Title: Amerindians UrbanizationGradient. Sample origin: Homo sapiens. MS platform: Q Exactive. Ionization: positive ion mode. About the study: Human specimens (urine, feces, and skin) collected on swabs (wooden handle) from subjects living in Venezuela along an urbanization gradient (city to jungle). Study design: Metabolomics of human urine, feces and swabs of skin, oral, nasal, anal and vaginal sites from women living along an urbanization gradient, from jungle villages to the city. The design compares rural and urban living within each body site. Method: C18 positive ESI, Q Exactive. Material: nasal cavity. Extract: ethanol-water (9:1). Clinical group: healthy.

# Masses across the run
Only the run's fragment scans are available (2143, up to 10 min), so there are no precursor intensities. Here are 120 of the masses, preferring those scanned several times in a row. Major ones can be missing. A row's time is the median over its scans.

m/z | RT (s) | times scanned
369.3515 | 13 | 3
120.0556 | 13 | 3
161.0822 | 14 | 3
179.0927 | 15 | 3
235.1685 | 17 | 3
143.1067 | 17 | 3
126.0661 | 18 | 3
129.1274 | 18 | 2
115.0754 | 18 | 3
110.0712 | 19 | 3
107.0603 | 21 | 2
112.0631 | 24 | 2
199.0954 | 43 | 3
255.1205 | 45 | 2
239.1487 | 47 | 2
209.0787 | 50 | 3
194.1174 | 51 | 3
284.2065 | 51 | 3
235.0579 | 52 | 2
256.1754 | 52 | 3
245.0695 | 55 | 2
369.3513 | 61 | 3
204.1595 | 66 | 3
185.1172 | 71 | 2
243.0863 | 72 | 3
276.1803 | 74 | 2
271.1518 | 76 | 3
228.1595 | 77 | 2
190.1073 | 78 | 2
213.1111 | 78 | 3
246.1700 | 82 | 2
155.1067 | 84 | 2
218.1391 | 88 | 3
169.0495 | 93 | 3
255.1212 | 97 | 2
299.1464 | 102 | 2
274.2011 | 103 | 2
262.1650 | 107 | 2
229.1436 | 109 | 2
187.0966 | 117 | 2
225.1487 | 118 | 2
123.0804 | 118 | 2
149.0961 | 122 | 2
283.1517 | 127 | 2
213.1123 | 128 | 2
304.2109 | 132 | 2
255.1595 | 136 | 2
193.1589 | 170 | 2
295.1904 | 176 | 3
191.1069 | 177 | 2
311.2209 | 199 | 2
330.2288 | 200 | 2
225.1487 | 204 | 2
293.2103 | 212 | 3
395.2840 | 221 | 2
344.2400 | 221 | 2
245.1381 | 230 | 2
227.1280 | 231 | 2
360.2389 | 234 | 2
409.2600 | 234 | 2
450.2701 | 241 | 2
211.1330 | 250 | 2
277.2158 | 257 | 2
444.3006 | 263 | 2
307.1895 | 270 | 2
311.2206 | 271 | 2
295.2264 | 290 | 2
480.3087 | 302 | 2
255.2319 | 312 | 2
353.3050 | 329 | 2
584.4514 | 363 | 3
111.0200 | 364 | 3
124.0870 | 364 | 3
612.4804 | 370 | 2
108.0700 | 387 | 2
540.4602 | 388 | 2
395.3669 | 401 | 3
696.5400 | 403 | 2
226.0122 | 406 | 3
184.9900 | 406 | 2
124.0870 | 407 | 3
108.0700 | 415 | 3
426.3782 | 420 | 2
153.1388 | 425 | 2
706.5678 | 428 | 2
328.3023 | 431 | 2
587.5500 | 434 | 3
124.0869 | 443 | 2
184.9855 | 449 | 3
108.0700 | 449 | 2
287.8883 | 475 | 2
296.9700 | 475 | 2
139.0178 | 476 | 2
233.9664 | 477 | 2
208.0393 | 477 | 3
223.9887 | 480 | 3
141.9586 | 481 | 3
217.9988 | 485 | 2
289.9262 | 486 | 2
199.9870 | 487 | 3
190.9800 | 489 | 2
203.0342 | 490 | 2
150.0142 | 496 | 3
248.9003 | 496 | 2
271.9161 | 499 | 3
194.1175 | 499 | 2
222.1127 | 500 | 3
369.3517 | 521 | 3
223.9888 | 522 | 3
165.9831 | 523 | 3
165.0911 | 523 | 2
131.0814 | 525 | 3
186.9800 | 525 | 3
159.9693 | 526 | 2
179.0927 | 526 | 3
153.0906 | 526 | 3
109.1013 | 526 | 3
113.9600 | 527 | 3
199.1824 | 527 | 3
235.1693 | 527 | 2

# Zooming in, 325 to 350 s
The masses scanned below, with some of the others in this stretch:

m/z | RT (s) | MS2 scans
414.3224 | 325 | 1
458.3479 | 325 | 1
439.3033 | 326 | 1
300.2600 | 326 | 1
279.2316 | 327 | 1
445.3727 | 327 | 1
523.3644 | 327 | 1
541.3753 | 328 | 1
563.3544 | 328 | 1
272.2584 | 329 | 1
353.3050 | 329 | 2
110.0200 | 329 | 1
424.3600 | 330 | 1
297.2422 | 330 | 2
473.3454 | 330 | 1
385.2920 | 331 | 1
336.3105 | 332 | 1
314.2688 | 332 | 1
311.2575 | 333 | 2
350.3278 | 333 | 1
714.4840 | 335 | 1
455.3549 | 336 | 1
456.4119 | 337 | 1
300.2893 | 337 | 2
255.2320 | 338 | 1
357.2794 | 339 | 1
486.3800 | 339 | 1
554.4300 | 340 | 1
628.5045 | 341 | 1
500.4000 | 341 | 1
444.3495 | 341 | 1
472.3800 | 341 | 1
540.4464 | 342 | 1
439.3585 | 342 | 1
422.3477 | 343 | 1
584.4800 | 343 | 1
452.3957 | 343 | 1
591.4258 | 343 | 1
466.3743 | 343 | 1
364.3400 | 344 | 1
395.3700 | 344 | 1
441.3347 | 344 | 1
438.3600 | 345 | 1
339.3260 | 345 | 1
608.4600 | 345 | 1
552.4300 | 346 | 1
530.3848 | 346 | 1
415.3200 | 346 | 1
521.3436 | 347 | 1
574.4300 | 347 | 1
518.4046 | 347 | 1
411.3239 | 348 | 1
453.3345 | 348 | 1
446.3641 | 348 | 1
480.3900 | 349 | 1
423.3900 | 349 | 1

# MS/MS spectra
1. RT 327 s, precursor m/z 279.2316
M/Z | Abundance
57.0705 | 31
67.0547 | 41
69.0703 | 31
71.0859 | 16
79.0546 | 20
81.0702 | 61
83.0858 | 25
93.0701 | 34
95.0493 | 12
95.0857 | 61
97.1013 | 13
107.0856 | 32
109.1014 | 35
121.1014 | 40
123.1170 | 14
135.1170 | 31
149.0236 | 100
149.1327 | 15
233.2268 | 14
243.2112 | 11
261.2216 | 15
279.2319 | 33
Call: Ion formula C18H31O2+; adduct and structure open. Estimated probability 1.00. Class: Fatty Acyls. Possibly formed in the source.
Annotated peaks:
- 57.0705: C4H9+
- 67.0547: C5H7+
- 69.0703: C5H9+
- 71.0859: C5H11+
- 79.0546: C6H7+
- 81.0702: C6H9+
- 83.0858: C6H11+
- 93.0701: C7H9+
- 95.0493: C6H7O+
- 95.0857: C7H11+
- 97.1013: C7H13+
- 107.0856: C8H11+
- 109.1014: C8H13+
- 123.1170: C9H15+
- 135.1170: C10H15+
- 149.1327: C11H17+
- 233.2268: C17H29+ (loss of CH2O2)
- 243.2112: C18H27+ (loss of 2 H2O)
- 261.2216: C18H29O+ (loss of H2O)
- 279.2319: C18H31O2+ precursor

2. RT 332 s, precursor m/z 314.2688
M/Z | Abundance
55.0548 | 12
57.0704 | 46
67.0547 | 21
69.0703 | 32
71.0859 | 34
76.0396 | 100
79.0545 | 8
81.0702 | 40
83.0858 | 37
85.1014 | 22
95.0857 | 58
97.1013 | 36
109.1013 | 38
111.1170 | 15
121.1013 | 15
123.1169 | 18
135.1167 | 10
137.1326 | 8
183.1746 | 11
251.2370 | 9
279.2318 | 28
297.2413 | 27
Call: Ion formula C18H36NO3+; adduct and structure open. Estimated probability 1.00.
Annotated peaks:
- 55.0548: C4H7+
- 57.0704: C4H9+
- 67.0547: C5H7+
- 69.0703: C5H9+
- 71.0859: C5H11+
- 76.0396: C2H6NO2+
- 79.0545: C6H7+
- 81.0702: C6H9+
- 83.0858: C6H11+
- 85.1014: C6H13+
- 95.0857: C7H11+
- 97.1013: C7H13+
- 109.1013: C8H13+
- 111.1170: C8H15+
- 123.1169: C9H15+
- 135.1167: C10H15+
- 137.1326: C10H17+
- 183.1746: C12H23O+
- 251.2370: C17H31O+ (loss of CH5NO2)
- 279.2318: C18H31O2+ (loss of H2O + NH3)
- 297.2413: C18H33O3+ (loss of NH3)

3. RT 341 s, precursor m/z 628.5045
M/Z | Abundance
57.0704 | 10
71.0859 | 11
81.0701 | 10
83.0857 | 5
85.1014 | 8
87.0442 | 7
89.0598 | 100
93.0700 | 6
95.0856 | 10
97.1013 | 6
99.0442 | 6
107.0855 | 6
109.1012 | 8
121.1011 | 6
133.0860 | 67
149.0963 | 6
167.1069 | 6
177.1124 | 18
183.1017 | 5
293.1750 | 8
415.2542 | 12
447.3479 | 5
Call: [M+NH4]+ of C32H66O10; a weak lead is CCCCCCCCCCCCCCOCCOCCOCCOCCOCCOCCOCCOCCOCCO or something close to it. Estimated probability 0.58. Class: Organooxygen compounds.
Annotated peaks:
- 57.0704: C4H9+
- 71.0859: C5H11+
- 81.0701: C6H9+
- 83.0857: C6H11+
- 85.1014: C6H13+
- 87.0442: C4H7O2+
- 89.0598: C4H9O2+
- 93.0700: C7H9+
- 95.0856: C7H11+
- 97.1013: C7H13+
- 99.0442: C5H7O2+
- 107.0855: C8H11+
- 109.1012: C8H13+
- 149.0963: C10H13O+
- 167.1069: C10H15O2+
- 177.1124: C8H17O4+
- 183.1017: C10H15O3+
- 293.1750: C17H25O4+
- 415.2542: C18H39O10+

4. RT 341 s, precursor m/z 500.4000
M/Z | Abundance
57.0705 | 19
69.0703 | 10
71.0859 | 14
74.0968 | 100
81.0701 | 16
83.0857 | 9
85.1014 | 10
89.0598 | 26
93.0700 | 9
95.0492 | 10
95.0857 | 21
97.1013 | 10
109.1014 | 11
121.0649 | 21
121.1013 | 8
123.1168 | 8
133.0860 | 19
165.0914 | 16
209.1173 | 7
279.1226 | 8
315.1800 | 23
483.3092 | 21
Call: Low-mass fragments fit 123.1168 C9H15+, 109.1014 C8H13+, 97.1013 C7H13+, 95.0857 C7H11+, 93.0700 C7H9+, 89.0598 C4H9O2+, 85.1014 C6H13+, 83.0857 C6H11+, 81.0701 C6H9+, 74.0968 C4H12N+, 71.0859 C5H11+, 69.0703 C5H9+, 57.0705 C4H9+. Commonly read as 89.0598 (polyethylene glycol unit), though other structures fit. Formula: undetermined. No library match.

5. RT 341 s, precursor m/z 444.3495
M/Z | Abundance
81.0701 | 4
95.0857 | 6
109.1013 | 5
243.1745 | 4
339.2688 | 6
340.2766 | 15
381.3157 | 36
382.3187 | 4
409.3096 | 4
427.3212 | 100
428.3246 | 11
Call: Ranked ion formulas (unconfirmed): C28H46NO3+, score 0.55. If C28H46NO3+: assigned product ions: 427.3212 C28H43O3+, 409.3096 C28H41O2+, 381.3157 C27H41O+, 339.2688 C24H35O+, 243.1745 C17H23O+, 109.1013 C8H13+, 95.0857 C7H11+, 81.0701 C6H9+. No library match.

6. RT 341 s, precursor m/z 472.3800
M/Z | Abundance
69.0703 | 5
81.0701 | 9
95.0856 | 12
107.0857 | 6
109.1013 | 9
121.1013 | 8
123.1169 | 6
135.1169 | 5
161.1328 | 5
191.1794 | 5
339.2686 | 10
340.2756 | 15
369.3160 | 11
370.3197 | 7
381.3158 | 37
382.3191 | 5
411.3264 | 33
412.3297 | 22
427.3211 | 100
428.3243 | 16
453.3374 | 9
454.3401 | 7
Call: Best ion formula, uncertain: C30H50NO3+. Estimated probability 0.56.
Annotated peaks:
- 69.0703: C5H9+
- 81.0701: C6H9+
- 95.0856: C7H11+
- 107.0857: C8H11+
- 109.1013: C8H13+
- 123.1169: C9H15+
- 135.1169: C10H15+
- 161.1328: C12H17+
- 191.1794: C14H23+
- 339.2686: C24H35O+
- 340.2756: C24H36O+•
- 369.3160: C26H41O+
- 381.3158: C27H41O+ (loss of C3H9NO2)
- 411.3264: C28H43O2+ (loss of C2H7NO)
- 427.3211: C28H43O3+ (loss of C2H7N)

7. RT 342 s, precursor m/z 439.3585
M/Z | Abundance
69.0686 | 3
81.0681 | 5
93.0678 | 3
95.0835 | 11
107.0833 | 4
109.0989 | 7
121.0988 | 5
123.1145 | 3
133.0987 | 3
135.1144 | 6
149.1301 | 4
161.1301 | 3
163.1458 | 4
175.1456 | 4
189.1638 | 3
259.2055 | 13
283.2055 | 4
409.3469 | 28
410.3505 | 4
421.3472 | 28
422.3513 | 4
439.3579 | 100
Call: Best ion formula, uncertain: C30H47O2+. A better scan would help confirm this. Estimated probability 0.83.
Annotated peaks:
- 189.1638: C14H21+
- 259.2055: C18H27O+
- 283.2055: C20H27O+
- 409.3469: C29H45O+ (loss of CH2O)
- 421.3472: C30H45O+ (loss of H2O)
- 439.3579: C30H47O2+ precursor

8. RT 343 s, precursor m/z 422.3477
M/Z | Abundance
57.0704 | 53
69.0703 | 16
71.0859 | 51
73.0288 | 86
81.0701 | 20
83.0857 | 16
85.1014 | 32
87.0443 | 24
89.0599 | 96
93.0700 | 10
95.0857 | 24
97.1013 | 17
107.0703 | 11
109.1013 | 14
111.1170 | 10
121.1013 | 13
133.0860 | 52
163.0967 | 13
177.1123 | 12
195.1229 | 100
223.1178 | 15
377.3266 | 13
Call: Ion C22H48NO6+, likely [M+NH4]+ of C22H44O6; structure open. A better scan would help confirm this. Estimated probability 0.87.
Structure candidates for C22H44O6 [M+NH4]+, most likely first:
- CCCCCCCCCCCCCOCCOCCOCCOCCOC=O (in silico), p=0.16
- not listed, p=0.84
Annotated peaks:
- 57.0704: C4H9+
- 69.0703: C5H9+
- 71.0859: C5H11+
- 73.0288: C3H5O2+
- 81.0701: C6H9+
- 83.0857: C6H11+
- 85.1014: C6H13+
- 87.0443: C4H7O2+
- 93.0700: C7H9+
- 95.0857: C7H11+
- 97.1013: C7H13+
- 107.0703: C4H11O3+
- 109.1013: C8H13+
- 111.1170: C8H15+
- 163.0967: C7H15O4+
- 195.1229: C8H19O5+
- 223.1178: C9H19O6+
- 377.3266: C21H45O5+ (loss of CH3NO)

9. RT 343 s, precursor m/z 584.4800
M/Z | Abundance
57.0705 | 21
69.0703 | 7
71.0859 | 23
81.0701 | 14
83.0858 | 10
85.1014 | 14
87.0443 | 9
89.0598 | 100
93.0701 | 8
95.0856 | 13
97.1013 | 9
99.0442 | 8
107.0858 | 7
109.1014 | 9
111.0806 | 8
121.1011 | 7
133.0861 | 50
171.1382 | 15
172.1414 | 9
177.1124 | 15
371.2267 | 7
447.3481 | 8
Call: Low-mass fragments fit 109.1014 C8H13+, 107.0858 C8H11+, 97.1013 C7H13+, 95.0856 C7H11+, 93.0701 C7H9+, 89.0598 C4H9O2+, 87.0443 C4H7O2+, 85.1014 C6H13+, 83.0858 C6H11+, 81.0701 C6H9+, 71.0859 C5H11+, 69.0703 C5H9+, 57.0705 C4H9+. Commonly read as 89.0598 (polyethylene glycol unit), though other structures fit. Formula: undetermined. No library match.

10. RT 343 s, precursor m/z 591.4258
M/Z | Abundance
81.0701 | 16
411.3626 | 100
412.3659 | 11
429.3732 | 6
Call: [M+H]+ of C35H58O7; a weak lead is CCC(CCC(C)C1CCC2C3C(=O)C=C4CC(OC5OC(CO)C(O)C(O)C5O)CCC4(C)C3CCC12C)C(C)C or something close to it. Estimated probability 0.67.
Annotated peaks:
- 81.0701: C6H9+
- 411.3626: C29H47O+
- 429.3732: C29H49O2+

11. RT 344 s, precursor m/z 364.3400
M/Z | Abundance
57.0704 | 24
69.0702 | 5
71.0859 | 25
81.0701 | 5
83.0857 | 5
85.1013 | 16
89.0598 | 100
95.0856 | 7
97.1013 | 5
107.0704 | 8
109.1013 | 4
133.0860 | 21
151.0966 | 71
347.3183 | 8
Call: [M+NH4]+ of C20H42O4; a weak lead is 2-[2-(2-tetradecoxyethoxy)ethoxy]ethanol, CCCCCCCCCCCCCCOCCOCCOCCO or something close to it. Estimated probability 0.58.
Annotated peaks:
- 57.0704: C4H9+
- 69.0702: C5H9+
- 71.0859: C5H11+
- 81.0701: C6H9+
- 83.0857: C6H11+
- 85.1013: C6H13+
- 95.0856: C7H11+
- 97.1013: C7H13+
- 107.0704: C4H11O3+
- 109.1013: C8H13+
- 151.0966: C6H15O4+

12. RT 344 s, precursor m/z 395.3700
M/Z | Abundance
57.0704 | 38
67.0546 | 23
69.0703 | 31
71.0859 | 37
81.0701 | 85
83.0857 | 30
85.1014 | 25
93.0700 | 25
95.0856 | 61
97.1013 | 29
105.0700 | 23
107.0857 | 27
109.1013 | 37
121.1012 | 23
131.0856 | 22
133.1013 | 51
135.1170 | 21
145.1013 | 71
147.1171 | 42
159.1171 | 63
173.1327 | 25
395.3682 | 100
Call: Ion C29H47+, likely [M+H-2H2O]+ of C29H50O2; structure open. Estimated probability 0.86.
Annotated peaks:
- 57.0704: C4H9+
- 67.0546: C5H7+
- 69.0703: C5H9+
- 71.0859: C5H11+
- 81.0701: C6H9+
- 83.0857: C6H11+
- 85.1014: C6H13+
- 93.0700: C7H9+
- 95.0856: C7H11+
- 97.1013: C7H13+
- 105.0700: C8H9+
- 107.0857: C8H11+
- 109.1013: C8H13+
- 131.0856: C10H11+
- 135.1170: C10H15+
- 145.1013: C11H13+
- 147.1171: C11H15+
- 159.1171: C12H15+
- 173.1327: C13H17+
- 395.3682: C29H47+ precursor

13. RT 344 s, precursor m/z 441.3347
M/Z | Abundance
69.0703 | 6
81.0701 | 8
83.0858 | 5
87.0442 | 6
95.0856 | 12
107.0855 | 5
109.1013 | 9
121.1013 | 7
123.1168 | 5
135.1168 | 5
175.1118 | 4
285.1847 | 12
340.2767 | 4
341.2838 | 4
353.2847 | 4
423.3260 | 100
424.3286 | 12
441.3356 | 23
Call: Ion C29H45O3+, likely [M+H]+ of C29H44O3; structure open. Estimated probability 0.87.
Annotated peaks:
- 69.0703: C5H9+
- 81.0701: C6H9+
- 83.0858: C6H11+
- 87.0442: C4H7O2+
- 95.0856: C7H11+
- 107.0855: C8H11+
- 109.1013: C8H13+
- 123.1168: C9H15+
- 135.1168: C10H15+
- 175.1118: C12H15O+
- 285.1847: C19H25O2+
- 341.2838: C24H37O+
- 353.2847: C25H37O+ (loss of C4H8O2)
- 423.3260: C29H43O2+ (loss of H2O)
- 441.3356: C29H45O3+ precursor

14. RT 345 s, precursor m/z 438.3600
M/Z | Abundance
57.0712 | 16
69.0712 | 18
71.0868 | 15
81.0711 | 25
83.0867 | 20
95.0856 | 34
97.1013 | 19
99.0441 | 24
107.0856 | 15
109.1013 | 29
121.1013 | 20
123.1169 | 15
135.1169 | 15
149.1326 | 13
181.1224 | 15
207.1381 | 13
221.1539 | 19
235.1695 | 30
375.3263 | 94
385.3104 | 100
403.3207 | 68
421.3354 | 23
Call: Ion C26H48NO4+, likely [M+NH4]+ of C26H44O4; structure open. A better scan would help confirm this. Estimated probability 0.89.
Annotated peaks:
- 95.0856: C7H11+
- 97.1013: C7H13+
- 99.0441: C5H7O2+
- 107.0856: C8H11+
- 109.1013: C8H13+
- 123.1169: C9H15+
- 135.1169: C10H15+
- 149.1326: C11H17+
- 181.1224: C11H17O2+
- 207.1381: C13H19O2+
- 221.1539: C14H21O2+
- 235.1695: C15H23O2+
- 375.3263: C25H43O2+ (loss of CH5NO2)
- 385.3104: C26H41O2+ (loss of 2 H2O + NH3)
- 403.3207: C26H43O3+ (loss of H2O + NH3)

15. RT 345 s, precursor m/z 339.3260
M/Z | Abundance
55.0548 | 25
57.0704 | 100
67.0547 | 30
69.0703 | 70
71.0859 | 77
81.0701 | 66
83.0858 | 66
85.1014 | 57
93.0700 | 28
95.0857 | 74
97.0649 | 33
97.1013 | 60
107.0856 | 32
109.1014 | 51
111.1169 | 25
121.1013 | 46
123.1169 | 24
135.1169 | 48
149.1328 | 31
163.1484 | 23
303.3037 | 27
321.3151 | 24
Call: Ion C22H43O2+, likely [M+H-H2O]+ of C22H44O3; structure open. Estimated probability 0.83.
Annotated peaks:
- 55.0548: C4H7+
- 57.0704: C4H9+
- 67.0547: C5H7+
- 69.0703: C5H9+
- 71.0859: C5H11+
- 81.0701: C6H9+
- 83.0858: C6H11+
- 85.1014: C6H13+
- 93.0700: C7H9+
- 95.0857: C7H11+
- 97.0649: C6H9O+
- 97.1013: C7H13+
- 107.0856: C8H11+
- 109.1014: C8H13+
- 111.1169: C8H15+
- 123.1169: C9H15+
- 135.1169: C10H15+
- 149.1328: C11H17+
- 163.1484: C12H19+
- 303.3037: C22H39+ (loss of 2 H2O)
- 321.3151: C22H41O+ (loss of H2O)

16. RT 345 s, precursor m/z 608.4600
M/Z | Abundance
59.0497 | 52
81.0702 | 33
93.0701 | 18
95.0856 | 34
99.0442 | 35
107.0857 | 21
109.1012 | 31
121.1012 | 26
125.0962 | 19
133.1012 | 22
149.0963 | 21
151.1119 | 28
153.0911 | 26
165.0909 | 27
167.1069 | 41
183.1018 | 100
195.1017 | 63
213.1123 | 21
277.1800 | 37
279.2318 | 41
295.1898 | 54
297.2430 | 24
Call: Low-mass fragments fit 109.1012 C8H13+, 107.0857 C8H11+, 95.0856 C7H11+, 93.0701 C7H9+, 81.0702 C6H9+, 59.0497 C3H7O+. Formula: undetermined. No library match.

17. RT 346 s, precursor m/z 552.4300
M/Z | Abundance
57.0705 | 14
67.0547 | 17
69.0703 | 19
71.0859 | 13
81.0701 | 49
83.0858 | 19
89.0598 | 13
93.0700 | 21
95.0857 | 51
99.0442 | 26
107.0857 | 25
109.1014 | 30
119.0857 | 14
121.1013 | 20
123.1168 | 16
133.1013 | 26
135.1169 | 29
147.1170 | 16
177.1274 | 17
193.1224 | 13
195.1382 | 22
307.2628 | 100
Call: Low-mass fragments fit 147.1170 C11H15+, 135.1169 C10H15+, 123.1168 C9H15+, 119.0857 C9H11+, 109.1014 C8H13+, 107.0857 C8H11+, 95.0857 C7H11+, 93.0700 C7H9+, 89.0598 C4H9O2+, 83.0858 C6H11+, 81.0701 C6H9+, 71.0859 C5H11+, 69.0703 C5H9+, 67.0547 C5H7+, 57.0705 C4H9+. Formula: undetermined. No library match.

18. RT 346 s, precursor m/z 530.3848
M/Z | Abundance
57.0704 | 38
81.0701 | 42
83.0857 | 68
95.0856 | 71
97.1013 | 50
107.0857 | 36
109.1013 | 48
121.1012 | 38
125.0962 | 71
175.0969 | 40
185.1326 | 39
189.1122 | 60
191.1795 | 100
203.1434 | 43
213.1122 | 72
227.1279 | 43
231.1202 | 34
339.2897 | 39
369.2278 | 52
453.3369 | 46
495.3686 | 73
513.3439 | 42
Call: Ion formula C32H52NO5+; adduct and structure open. A better scan would help confirm this. Estimated probability 0.95.
Annotated peaks:
- 57.0704: C4H9+
- 81.0701: C6H9+
- 83.0857: C6H11+
- 95.0856: C7H11+
- 97.1013: C7H13+
- 107.0857: C8H11+
- 109.1013: C8H13+
- 175.0969: C8H15O4+
- 185.1326: C14H17+
- 189.1122: C9H17O4+
- 191.1795: C14H23+
- 203.1434: C14H19O+
- 213.1122: C11H17O4+
- 227.1279: C12H19O4+
- 339.2897: C21H39O3+
- 453.3369: C30H45O3+ (loss of C2H7NO2)
- 495.3686: C32H49NO3+•

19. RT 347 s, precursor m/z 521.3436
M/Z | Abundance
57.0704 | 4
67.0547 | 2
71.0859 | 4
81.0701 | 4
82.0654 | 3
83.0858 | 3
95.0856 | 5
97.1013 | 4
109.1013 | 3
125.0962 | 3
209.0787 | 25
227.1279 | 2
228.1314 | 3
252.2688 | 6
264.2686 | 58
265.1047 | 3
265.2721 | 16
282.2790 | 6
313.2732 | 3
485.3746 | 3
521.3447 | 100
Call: Ion formula C28H50NaO7+; adduct and structure open. This ion alone may not settle the call.

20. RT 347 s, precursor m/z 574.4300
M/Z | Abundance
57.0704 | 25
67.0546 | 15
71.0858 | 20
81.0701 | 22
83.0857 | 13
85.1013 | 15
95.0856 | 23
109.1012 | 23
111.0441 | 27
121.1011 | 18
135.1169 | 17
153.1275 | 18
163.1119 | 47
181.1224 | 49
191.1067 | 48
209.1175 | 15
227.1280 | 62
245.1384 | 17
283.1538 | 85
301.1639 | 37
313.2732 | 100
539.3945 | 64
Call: Best ion formula, uncertain: C31H60NO8+.
Annotated peaks:
- 57.0704: C4H9+
- 67.0546: C5H7+
- 71.0858: C5H11+
- 81.0701: C6H9+
- 83.0857: C6H11+
- 85.1013: C6H13+
- 95.0856: C7H11+
- 109.1012: C8H13+
- 111.0441: C6H7O2+
- 135.1169: C10H15+
- 153.1275: C10H17O+
- 163.1119: C11H15O+
- 181.1224: C11H17O2+
- 191.1067: C12H15O2+
- 209.1175: C12H17O3+
- 227.1280: C12H19O4+
- 245.1384: C12H21O5+
- 283.1538: C15H23O5+
- 301.1639: C15H25O6+
- 313.2732: C19H37O3+
- 539.3945: C31H55O7+ (loss of H2O + NH3)

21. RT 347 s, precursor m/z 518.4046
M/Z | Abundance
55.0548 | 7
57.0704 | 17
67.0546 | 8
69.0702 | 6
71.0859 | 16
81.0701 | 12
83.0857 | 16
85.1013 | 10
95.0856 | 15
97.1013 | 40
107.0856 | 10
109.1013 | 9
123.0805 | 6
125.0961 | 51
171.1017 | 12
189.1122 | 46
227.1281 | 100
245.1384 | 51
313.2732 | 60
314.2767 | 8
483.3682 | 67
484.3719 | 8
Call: Best ion formula, uncertain: C28H56NO7+.
Annotated peaks:
- 55.0548: C4H7+
- 57.0704: C4H9+
- 67.0546: C5H7+
- 69.0702: C5H9+
- 71.0859: C5H11+
- 81.0701: C6H9+
- 83.0857: C6H11+
- 85.1013: C6H13+
- 95.0856: C7H11+
- 97.1013: C7H13+
- 107.0856: C8H11+
- 109.1013: C8H13+
- 171.1017: C9H15O3+
- 189.1122: C9H17O4+
- 227.1281: C12H19O4+
- 245.1384: C12H21O5+
- 313.2732: C19H37O3+
- 483.3682: C28H51O6+ (loss of H2O + NH3)

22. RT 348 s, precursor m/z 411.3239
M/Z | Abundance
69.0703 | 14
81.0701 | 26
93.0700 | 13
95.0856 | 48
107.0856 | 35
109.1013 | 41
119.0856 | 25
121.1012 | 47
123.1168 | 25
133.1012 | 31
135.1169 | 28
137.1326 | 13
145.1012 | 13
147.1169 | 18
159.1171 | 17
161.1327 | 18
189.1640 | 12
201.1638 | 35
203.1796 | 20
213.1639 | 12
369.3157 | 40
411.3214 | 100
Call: Ranked ion formulas (unconfirmed): C28H43O2+, score 0.81; C23H43N2O4+, score 0.11. If C28H43O2+: peaks explained: 369.3157 C26H41O+, 213.1639 C16H21+, 203.1796 C15H23+, 201.1638 C15H21+, 189.1640 C14H21+, 161.1327 C12H17+, 159.1171 C12H15+, 147.1169 C11H15+, 145.1012 C11H13+, 137.1326 C10H17+, 135.1169 C10H15+, 123.1168 C9H15+, 119.0856 C9H11+, 109.1013 C8H13+, 107.0856 C8H11+, 95.0856 C7H11+, 93.0700 C7H9+, 81.0701 C6H9+, 69.0703 C5H9+. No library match.

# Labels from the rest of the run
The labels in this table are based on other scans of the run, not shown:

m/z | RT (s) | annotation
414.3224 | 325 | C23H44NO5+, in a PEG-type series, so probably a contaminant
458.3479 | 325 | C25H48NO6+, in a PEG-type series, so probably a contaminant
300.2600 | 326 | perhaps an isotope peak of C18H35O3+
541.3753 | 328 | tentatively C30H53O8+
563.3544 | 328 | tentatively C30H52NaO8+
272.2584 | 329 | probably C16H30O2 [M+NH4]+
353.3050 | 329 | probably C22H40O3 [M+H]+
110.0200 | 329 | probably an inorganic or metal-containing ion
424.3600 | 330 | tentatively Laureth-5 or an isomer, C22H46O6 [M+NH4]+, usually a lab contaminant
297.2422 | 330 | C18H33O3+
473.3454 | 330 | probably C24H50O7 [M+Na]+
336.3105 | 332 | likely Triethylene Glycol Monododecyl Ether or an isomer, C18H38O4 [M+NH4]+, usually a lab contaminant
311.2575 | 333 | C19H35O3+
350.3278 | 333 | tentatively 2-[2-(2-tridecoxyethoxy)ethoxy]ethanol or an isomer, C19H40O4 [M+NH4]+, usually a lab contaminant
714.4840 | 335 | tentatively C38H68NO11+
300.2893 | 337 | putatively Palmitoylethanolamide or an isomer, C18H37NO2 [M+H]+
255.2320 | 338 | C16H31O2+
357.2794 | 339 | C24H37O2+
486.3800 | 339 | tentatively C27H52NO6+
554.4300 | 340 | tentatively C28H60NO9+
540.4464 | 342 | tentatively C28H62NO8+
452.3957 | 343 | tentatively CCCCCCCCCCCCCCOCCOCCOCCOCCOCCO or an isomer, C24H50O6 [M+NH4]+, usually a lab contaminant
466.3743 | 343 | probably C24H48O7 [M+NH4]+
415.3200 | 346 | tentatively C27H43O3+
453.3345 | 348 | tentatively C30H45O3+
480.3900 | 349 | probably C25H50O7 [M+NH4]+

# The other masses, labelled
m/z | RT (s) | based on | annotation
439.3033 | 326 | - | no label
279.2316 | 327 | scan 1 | C18H31O2+
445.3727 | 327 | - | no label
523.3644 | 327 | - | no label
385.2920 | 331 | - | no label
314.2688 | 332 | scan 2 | C18H36NO3+
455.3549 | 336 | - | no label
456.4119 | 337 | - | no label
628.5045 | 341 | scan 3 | tentatively CCCCCCCCCCCCCCOCCOCCOCCOCCOCCOCCOCCOCCOCCO or an isomer, C32H66O10 [M+NH4]+, usually a lab contaminant
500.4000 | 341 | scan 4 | no label
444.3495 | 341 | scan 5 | no label
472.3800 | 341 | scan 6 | tentatively C30H50NO3+
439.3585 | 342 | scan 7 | tentatively C30H47O2+
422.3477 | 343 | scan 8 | probably C22H44O6 [M+NH4]+
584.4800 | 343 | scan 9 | no label
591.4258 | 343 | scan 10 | tentatively CCC(CCC(C)C1CCC2C3C(=O)C=C4CC(OC5OC(CO)C(O)C(O)C5O)CCC4(C)C3CCC12C)C(C)C or an isomer, C35H58O7 [M+H]+
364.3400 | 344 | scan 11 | tentatively 2-[2-(2-tetradecoxyethoxy)ethoxy]ethanol or an isomer, C20H42O4 [M+NH4]+, usually a lab contaminant
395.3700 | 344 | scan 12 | probably C29H50O2 [M+H-2H2O]+
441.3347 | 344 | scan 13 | probably C29H44O3 [M+H]+
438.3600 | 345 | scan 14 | probably C26H44O4 [M+NH4]+
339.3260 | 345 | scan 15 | probably C22H44O3 [M+H-H2O]+
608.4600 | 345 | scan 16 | no label
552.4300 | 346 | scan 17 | no label
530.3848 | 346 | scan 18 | probably C32H52NO5+
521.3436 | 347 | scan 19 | probably C28H50NaO7+
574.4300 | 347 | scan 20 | tentatively C31H60NO8+
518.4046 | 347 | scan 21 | tentatively C28H56NO7+
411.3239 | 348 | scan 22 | no label
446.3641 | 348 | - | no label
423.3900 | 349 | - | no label